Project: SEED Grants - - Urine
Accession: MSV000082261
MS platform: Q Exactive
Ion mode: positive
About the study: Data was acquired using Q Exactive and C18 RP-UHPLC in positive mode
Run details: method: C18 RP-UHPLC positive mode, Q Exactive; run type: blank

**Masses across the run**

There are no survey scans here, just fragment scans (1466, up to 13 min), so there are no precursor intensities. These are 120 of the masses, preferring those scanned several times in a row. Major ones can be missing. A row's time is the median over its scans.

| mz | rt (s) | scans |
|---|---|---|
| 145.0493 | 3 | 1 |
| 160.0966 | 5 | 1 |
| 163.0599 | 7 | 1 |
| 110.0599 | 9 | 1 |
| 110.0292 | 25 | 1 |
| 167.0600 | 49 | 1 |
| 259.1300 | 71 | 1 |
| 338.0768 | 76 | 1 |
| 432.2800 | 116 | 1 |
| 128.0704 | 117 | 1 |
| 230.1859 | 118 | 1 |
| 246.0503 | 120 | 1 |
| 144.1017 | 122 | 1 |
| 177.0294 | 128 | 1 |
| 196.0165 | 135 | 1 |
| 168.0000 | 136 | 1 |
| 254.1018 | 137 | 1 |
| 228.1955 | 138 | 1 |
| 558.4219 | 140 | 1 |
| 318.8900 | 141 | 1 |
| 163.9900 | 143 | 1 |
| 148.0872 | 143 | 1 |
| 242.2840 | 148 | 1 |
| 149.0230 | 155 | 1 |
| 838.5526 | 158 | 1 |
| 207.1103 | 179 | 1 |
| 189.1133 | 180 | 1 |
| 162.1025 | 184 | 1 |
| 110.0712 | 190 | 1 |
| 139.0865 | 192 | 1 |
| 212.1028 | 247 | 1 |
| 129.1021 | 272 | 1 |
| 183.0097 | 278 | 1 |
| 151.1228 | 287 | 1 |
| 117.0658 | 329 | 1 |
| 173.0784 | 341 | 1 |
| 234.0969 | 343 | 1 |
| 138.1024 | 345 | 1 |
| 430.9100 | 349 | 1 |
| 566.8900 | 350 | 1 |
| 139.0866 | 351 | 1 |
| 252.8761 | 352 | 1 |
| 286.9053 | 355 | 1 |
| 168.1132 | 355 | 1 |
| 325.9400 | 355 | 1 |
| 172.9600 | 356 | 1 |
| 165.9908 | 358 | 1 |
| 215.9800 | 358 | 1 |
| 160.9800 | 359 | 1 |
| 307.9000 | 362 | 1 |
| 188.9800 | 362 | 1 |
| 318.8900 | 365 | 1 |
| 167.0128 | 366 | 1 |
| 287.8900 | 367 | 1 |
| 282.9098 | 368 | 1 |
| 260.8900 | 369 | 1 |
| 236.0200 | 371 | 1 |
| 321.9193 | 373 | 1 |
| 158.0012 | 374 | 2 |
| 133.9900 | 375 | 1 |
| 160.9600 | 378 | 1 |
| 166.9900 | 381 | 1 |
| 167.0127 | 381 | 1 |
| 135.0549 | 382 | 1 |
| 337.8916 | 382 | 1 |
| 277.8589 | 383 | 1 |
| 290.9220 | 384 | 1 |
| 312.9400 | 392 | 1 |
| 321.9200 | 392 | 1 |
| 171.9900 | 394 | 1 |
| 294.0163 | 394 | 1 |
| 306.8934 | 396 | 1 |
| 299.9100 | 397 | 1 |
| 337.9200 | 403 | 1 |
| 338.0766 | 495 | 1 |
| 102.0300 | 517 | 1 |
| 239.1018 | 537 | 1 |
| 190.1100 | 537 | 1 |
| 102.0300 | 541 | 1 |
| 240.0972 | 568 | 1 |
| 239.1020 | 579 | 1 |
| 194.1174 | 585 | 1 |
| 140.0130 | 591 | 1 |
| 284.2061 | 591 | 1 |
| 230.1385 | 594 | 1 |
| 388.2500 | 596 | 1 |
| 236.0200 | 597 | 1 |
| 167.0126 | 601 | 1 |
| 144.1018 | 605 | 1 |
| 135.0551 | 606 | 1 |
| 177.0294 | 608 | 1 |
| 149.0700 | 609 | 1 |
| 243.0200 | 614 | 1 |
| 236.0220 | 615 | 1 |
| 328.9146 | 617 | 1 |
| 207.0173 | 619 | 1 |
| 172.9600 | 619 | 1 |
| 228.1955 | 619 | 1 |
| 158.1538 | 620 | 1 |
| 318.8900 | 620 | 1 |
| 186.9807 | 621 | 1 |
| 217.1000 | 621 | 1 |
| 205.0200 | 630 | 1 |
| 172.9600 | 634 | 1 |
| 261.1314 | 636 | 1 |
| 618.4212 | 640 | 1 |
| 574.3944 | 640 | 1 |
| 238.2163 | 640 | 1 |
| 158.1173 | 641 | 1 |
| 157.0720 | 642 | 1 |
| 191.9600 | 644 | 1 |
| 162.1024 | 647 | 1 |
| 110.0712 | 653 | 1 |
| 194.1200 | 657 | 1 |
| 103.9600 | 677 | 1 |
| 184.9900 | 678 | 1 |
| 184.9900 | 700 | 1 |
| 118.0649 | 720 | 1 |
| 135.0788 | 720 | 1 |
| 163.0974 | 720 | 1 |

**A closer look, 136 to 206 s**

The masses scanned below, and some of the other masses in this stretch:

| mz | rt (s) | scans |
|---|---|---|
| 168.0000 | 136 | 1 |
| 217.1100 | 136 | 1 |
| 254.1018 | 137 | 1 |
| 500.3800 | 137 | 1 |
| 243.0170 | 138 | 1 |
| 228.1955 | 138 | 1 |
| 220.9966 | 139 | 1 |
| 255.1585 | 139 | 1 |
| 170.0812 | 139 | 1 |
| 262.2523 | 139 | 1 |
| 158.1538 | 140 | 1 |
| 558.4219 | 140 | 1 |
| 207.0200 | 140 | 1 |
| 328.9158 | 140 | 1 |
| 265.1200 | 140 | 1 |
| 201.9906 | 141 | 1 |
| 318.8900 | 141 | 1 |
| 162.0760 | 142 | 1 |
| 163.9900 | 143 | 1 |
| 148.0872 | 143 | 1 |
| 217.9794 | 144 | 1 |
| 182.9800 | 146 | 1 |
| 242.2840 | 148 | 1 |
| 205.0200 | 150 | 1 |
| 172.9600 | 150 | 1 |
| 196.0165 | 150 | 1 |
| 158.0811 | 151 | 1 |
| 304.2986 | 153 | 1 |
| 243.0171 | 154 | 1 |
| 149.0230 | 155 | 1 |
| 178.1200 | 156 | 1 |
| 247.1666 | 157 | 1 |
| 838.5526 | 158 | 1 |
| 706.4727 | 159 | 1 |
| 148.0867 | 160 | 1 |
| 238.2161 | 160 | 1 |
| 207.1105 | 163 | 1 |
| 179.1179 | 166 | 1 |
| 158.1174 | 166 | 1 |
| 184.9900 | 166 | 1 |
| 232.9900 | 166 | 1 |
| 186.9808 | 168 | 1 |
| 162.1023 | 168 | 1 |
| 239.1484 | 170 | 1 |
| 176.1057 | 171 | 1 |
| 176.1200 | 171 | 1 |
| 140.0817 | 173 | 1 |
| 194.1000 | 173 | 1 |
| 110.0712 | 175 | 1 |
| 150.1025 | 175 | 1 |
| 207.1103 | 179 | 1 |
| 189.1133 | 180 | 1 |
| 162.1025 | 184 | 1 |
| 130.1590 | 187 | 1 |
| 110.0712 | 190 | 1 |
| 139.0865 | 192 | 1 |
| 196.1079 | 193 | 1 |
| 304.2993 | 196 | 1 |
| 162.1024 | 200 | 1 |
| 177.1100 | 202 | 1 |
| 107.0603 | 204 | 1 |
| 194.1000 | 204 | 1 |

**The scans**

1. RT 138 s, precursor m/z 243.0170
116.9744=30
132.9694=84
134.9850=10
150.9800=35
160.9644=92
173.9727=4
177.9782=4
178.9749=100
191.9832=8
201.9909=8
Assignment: Likely inorganic or metal-containing ion.

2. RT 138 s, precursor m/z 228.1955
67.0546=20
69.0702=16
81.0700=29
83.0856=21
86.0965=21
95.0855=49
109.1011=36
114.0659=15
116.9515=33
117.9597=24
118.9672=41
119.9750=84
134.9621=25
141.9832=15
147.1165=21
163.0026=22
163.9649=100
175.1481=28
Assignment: Ion formula probably C13H26NO2+. This spectrum alone may not be enough to confirm it.

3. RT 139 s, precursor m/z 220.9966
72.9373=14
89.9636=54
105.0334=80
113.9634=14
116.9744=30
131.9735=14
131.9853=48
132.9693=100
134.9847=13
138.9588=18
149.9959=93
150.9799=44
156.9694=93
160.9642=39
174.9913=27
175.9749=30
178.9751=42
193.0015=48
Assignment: Likely inorganic or metal-containing ion. This scan alone may not settle the call.

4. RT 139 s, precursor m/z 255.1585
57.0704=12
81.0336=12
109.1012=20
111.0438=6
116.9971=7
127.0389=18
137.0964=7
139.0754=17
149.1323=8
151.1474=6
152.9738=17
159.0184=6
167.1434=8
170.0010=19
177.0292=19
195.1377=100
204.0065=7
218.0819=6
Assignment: Ion C14H23O4+, likely [M+H]+ of C14H22O4; structure open.
Fragment ions:
57.0704 = C4H9+ (C10H14O4 lost)
81.0336 = C5H5O+ (C9H18O3 lost)
109.1012 = C8H13+ (C6H10O4 lost)
111.0438 = C6H7O2+ (C8H16O2 lost)
127.0389 = C6H7O3+ (C8H16O lost)
137.0964 = C9H13O+ (C5H10O3 lost)
139.0754 = C8H11O2+ (C6H12O2 lost)
149.1323 = C11H17+ (C3H6O4 lost)
151.1474 = C11H19+ (C3H4O4 lost)
167.1434 = C11H19O+ (C3H4O3 lost)
195.1377 = C12H19O2+ (C2H4O2 lost)

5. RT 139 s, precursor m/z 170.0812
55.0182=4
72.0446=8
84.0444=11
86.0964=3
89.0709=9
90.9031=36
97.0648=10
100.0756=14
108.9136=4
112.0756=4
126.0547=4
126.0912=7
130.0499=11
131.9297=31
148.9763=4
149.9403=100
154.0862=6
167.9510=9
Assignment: Ion formula C8H12NO3+; adduct and structure open. This scan alone may not settle the call. Much of the strong signal is not assigned to this ion.

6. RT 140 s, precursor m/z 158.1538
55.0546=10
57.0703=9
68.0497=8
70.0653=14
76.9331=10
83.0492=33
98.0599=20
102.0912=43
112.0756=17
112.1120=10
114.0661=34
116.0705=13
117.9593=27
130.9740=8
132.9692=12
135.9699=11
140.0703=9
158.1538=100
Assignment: Ion C9H20NO+, likely [M+H]+ of C9H19NO; structure open.

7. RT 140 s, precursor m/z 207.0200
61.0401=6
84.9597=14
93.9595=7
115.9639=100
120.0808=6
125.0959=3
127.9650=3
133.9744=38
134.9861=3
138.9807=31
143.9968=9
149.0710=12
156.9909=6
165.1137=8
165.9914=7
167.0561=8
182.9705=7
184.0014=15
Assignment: Likely inorganic or metal-containing ion.

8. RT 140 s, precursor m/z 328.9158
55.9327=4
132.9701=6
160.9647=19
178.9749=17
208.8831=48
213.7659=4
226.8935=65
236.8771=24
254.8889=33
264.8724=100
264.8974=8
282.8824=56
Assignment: Likely inorganic or metal-containing ion.

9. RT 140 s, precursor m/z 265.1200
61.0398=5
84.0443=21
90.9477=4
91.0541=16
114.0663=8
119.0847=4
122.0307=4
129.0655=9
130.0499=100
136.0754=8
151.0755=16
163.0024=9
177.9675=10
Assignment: Small ions: 130.0499 C5H8NO3+, 129.0655 C5H9N2O2+, 91.0541 C7H7+, 84.0443 C4H6NO+. Possible markers: 91.0541 (benzyl or tropylium), 84.0443 (glutamate or glutamine fragment). Formula: undetermined. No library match.

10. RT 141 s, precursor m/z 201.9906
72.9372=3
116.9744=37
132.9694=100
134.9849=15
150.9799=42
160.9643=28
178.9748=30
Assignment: Likely inorganic or metal-containing ion.

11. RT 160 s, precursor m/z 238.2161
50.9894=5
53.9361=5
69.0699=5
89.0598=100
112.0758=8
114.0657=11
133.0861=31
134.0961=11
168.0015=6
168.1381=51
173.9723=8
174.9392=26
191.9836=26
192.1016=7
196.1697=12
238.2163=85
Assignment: Losses from the precursor: C3H6 to 196.1697. Small ions: 168.1381 C10H18NO+, 112.0758 C6H10NO+, 69.0699 C5H9+. Formula: undetermined. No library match.

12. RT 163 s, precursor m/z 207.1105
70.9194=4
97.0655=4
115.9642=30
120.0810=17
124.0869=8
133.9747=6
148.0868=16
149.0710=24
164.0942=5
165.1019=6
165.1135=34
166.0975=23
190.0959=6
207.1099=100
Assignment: Ion formula probably C9H16N2NaO2+. Another ion of the same compound would help confirm this.

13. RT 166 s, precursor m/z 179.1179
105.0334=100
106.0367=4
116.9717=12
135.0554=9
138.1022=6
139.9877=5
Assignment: Ion formula probably C10H15N2O+.
Fragment ions:
105.0334 = C7H5O+ (C3H10N2 lost)
135.0554 = C7H7N2O+ (C3H8 lost)

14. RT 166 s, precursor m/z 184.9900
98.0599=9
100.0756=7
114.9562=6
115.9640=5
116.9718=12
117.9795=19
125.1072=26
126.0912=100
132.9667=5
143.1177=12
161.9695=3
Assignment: Likely inorganic or metal-containing ion.

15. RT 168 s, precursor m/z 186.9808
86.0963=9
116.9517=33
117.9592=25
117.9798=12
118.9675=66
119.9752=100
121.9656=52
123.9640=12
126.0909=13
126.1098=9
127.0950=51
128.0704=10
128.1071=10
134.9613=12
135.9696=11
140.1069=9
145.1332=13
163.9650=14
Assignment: Likely inorganic or metal-containing ion.

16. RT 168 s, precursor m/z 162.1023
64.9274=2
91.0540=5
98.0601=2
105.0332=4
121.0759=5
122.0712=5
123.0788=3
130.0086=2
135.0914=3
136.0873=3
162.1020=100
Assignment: Ion formula probably C9H12N3+.
Fragment ions:
91.0540 = C7H7+ (C2H5N3 lost)
121.0759 = C7H9N2+ (C2H3N lost)
122.0712 = C6H8N3+ (C3H4 lost)
123.0788 = C6H9N3+•
135.0914 = C8H11N2+ (HCN lost)
136.0873 = C7H10N3+ (C2H2 lost)
162.1020 = C9H12N3+ (precursor)

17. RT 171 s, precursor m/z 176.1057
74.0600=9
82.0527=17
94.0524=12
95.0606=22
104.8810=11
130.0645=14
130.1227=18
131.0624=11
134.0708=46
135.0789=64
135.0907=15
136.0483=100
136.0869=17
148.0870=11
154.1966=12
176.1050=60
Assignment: Losses from the precursor: C2H6O to 130.0645. Small ions: 148.0870 C8H10N3+, 136.0869 C7H10N3+, 134.0708 C7H8N3+, 130.0645 C9H8N+, 74.0600 C3H8NO+. Formula: undetermined. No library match.

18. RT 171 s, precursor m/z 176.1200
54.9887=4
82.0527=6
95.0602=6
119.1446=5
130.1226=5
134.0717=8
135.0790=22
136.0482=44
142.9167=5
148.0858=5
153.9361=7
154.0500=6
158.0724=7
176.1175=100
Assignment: Small ions: 95.0602 C5H7N2+. Formula: undetermined. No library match.

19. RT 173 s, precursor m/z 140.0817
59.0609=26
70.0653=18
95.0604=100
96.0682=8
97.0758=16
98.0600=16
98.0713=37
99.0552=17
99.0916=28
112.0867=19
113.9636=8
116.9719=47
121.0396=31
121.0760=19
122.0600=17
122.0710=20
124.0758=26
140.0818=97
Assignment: Ion C6H10N3O+, likely [M+H]+ of C6H9N3O; structure open.
Fragment ions:
59.0609 = C2H7N2+ (C4H3NO lost)
70.0653 = C4H8N+ (C2H2N2O lost)
95.0604 = C5H7N2+ (CH3NO lost)
97.0758 = C5H9N2+ (HNCO lost)
98.0600 = C5H8NO+ (CH2N2 lost)
98.0713 = C4H8N3+ (C2H2O lost)
99.0552 = C4H7N2O+ (C2H3N lost)
112.0867 = C5H10N3+ (CO lost)
122.0710 = C6H8N3+ (H2O lost)
140.0818 = C6H10N3O+ (precursor)

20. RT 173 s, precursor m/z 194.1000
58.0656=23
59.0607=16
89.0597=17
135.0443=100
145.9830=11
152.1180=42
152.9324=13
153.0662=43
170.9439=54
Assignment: Small ions: 59.0607 C2H7N2+, 58.0656 C3H8N+. Formula: undetermined. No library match.

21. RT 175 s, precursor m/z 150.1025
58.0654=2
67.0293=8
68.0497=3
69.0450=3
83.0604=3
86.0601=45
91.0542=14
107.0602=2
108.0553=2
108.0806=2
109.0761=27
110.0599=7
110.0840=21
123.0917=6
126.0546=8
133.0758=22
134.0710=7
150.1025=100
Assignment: Ion formula C8H12N3+; adduct and structure open.
Fragment ions:
58.0654 = C3H8N+ (C5H4N2 lost)
67.0293 = C3H3N2+ (C5H9N lost)
68.0497 = C4H6N+ (C4H6N2 lost)
69.0450 = C3H5N2+ (C5H7N lost)
83.0604 = C4H7N2+ (C4H5N lost)
91.0542 = C7H7+ (CH5N3 lost)
107.0602 = C6H7N2+ (C2H5N lost)
108.0553 = C5H6N3+ (C3H6 lost)
108.0806 = C7H10N+ (CH2N2 lost)
109.0761 = C6H9N2+ (C2H3N lost)
123.0917 = C7H11N2+ (HCN lost)
133.0758 = C8H9N2+ (NH3 lost)
134.0710 = C7H8N3+ (CH4 lost)
150.1025 = C8H12N3+ (precursor)

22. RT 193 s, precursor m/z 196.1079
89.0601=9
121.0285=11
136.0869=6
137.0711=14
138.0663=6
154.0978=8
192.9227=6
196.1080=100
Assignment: Ion C9H14N3O2+, likely [M+H]+ of C9H13N3O2; structure open.
Fragment ions:
121.0285 = C7H5O2+ (C2H9N3 lost)
136.0869 = C7H10N3+ (C2H4O2 lost)
137.0711 = C7H9N2O+ (C2H5NO lost)
138.0663 = C6H8N3O+ (C3H6O lost)
154.0978 = C7H12N3O+ (C2H2O lost)
196.1080 = C9H14N3O2+ (precursor)

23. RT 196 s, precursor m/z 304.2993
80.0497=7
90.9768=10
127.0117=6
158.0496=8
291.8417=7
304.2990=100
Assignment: Ion formula probably C21H38N+.

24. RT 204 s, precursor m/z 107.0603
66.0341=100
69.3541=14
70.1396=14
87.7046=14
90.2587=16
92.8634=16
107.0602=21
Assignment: Ion formula C6H7N2+; adduct and structure open. This scan alone may not settle the call.
Fragment ions:
66.0341 = C4H4N+ (C2H3N lost)
107.0602 = C6H7N2+ (precursor)

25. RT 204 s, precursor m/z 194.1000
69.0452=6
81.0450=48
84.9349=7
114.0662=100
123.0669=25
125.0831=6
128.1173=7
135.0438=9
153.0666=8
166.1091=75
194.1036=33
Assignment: Small ions: 114.0662 C4H8N3O+, 81.0450 C4H5N2+, 69.0452 C3H5N2+. Formula: undetermined. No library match.

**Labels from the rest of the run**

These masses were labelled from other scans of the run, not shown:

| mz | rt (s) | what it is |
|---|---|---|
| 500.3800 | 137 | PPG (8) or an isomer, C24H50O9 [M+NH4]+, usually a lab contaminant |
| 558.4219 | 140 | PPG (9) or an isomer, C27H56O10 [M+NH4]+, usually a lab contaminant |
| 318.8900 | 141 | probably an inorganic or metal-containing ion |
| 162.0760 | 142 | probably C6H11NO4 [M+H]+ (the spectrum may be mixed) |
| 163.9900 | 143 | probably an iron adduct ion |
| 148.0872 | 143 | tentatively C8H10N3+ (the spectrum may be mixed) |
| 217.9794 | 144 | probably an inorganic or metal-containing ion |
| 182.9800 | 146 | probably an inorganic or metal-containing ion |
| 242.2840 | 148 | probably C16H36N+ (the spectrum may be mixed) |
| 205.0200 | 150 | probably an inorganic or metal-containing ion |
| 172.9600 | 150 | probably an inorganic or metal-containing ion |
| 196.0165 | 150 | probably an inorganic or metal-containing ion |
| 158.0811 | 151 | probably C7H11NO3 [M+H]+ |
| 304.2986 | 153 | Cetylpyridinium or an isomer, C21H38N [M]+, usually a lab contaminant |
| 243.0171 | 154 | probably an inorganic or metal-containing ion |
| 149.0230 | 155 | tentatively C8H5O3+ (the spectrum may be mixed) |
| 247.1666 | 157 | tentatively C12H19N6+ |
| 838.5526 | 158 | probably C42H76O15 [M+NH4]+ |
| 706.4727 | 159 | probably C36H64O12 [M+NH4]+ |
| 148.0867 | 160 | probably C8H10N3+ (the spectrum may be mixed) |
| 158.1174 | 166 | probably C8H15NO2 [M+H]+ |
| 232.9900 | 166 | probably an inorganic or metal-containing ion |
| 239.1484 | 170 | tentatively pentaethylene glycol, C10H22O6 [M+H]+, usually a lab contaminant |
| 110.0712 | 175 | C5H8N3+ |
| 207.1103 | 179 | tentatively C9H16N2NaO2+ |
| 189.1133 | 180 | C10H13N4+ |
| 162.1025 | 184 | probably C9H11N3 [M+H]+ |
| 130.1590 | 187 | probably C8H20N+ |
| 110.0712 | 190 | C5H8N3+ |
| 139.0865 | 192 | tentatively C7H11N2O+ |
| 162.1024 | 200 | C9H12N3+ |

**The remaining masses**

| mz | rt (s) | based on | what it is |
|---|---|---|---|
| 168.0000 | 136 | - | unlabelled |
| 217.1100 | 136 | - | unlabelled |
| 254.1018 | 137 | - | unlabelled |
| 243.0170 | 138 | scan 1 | probably an inorganic or metal-containing ion |
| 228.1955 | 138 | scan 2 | tentatively C13H26NO2+ |
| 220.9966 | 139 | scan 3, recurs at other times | probably an inorganic or metal-containing ion (perhaps background, or a peak's tail) |
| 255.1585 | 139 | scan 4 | probably C14H22O4 [M+H]+ |
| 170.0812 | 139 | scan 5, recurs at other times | probably C8H12NO3+ (the spectrum may be mixed) (perhaps background, or a peak's tail) |
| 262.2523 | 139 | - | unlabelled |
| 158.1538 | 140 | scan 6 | probably C9H19NO [M+H]+ |
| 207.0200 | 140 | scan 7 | probably an inorganic or metal-containing ion |
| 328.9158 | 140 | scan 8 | probably an inorganic or metal-containing ion |
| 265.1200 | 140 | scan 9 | unlabelled |
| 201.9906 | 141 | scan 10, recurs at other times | probably an inorganic or metal-containing ion (perhaps background, or a peak's tail) |
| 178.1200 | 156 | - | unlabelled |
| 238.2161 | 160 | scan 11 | unlabelled |
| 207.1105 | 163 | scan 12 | tentatively C9H16N2NaO2+ |
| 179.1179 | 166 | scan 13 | tentatively C10H15N2O+ |
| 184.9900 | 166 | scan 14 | probably an inorganic or metal-containing ion |
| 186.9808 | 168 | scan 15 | probably an inorganic or metal-containing ion |
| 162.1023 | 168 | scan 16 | tentatively C9H12N3+ |
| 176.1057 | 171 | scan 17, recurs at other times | unlabelled (perhaps background, or a peak's tail) |
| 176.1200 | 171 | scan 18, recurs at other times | unlabelled (perhaps background, or a peak's tail) |
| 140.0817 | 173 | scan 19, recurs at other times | probably C6H9N3O [M+H]+ (perhaps background, or a peak's tail) |
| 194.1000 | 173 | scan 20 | unlabelled |
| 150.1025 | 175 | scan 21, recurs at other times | C8H12N3+ (perhaps background, or a peak's tail) |
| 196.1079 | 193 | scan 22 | probably C9H13N3O2 [M+H]+ |
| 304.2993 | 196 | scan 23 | tentatively C21H38N+ |
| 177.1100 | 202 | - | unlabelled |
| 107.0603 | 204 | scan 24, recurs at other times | probably C6H7N2+ (perhaps background, or a peak's tail) |
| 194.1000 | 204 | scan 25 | unlabelled |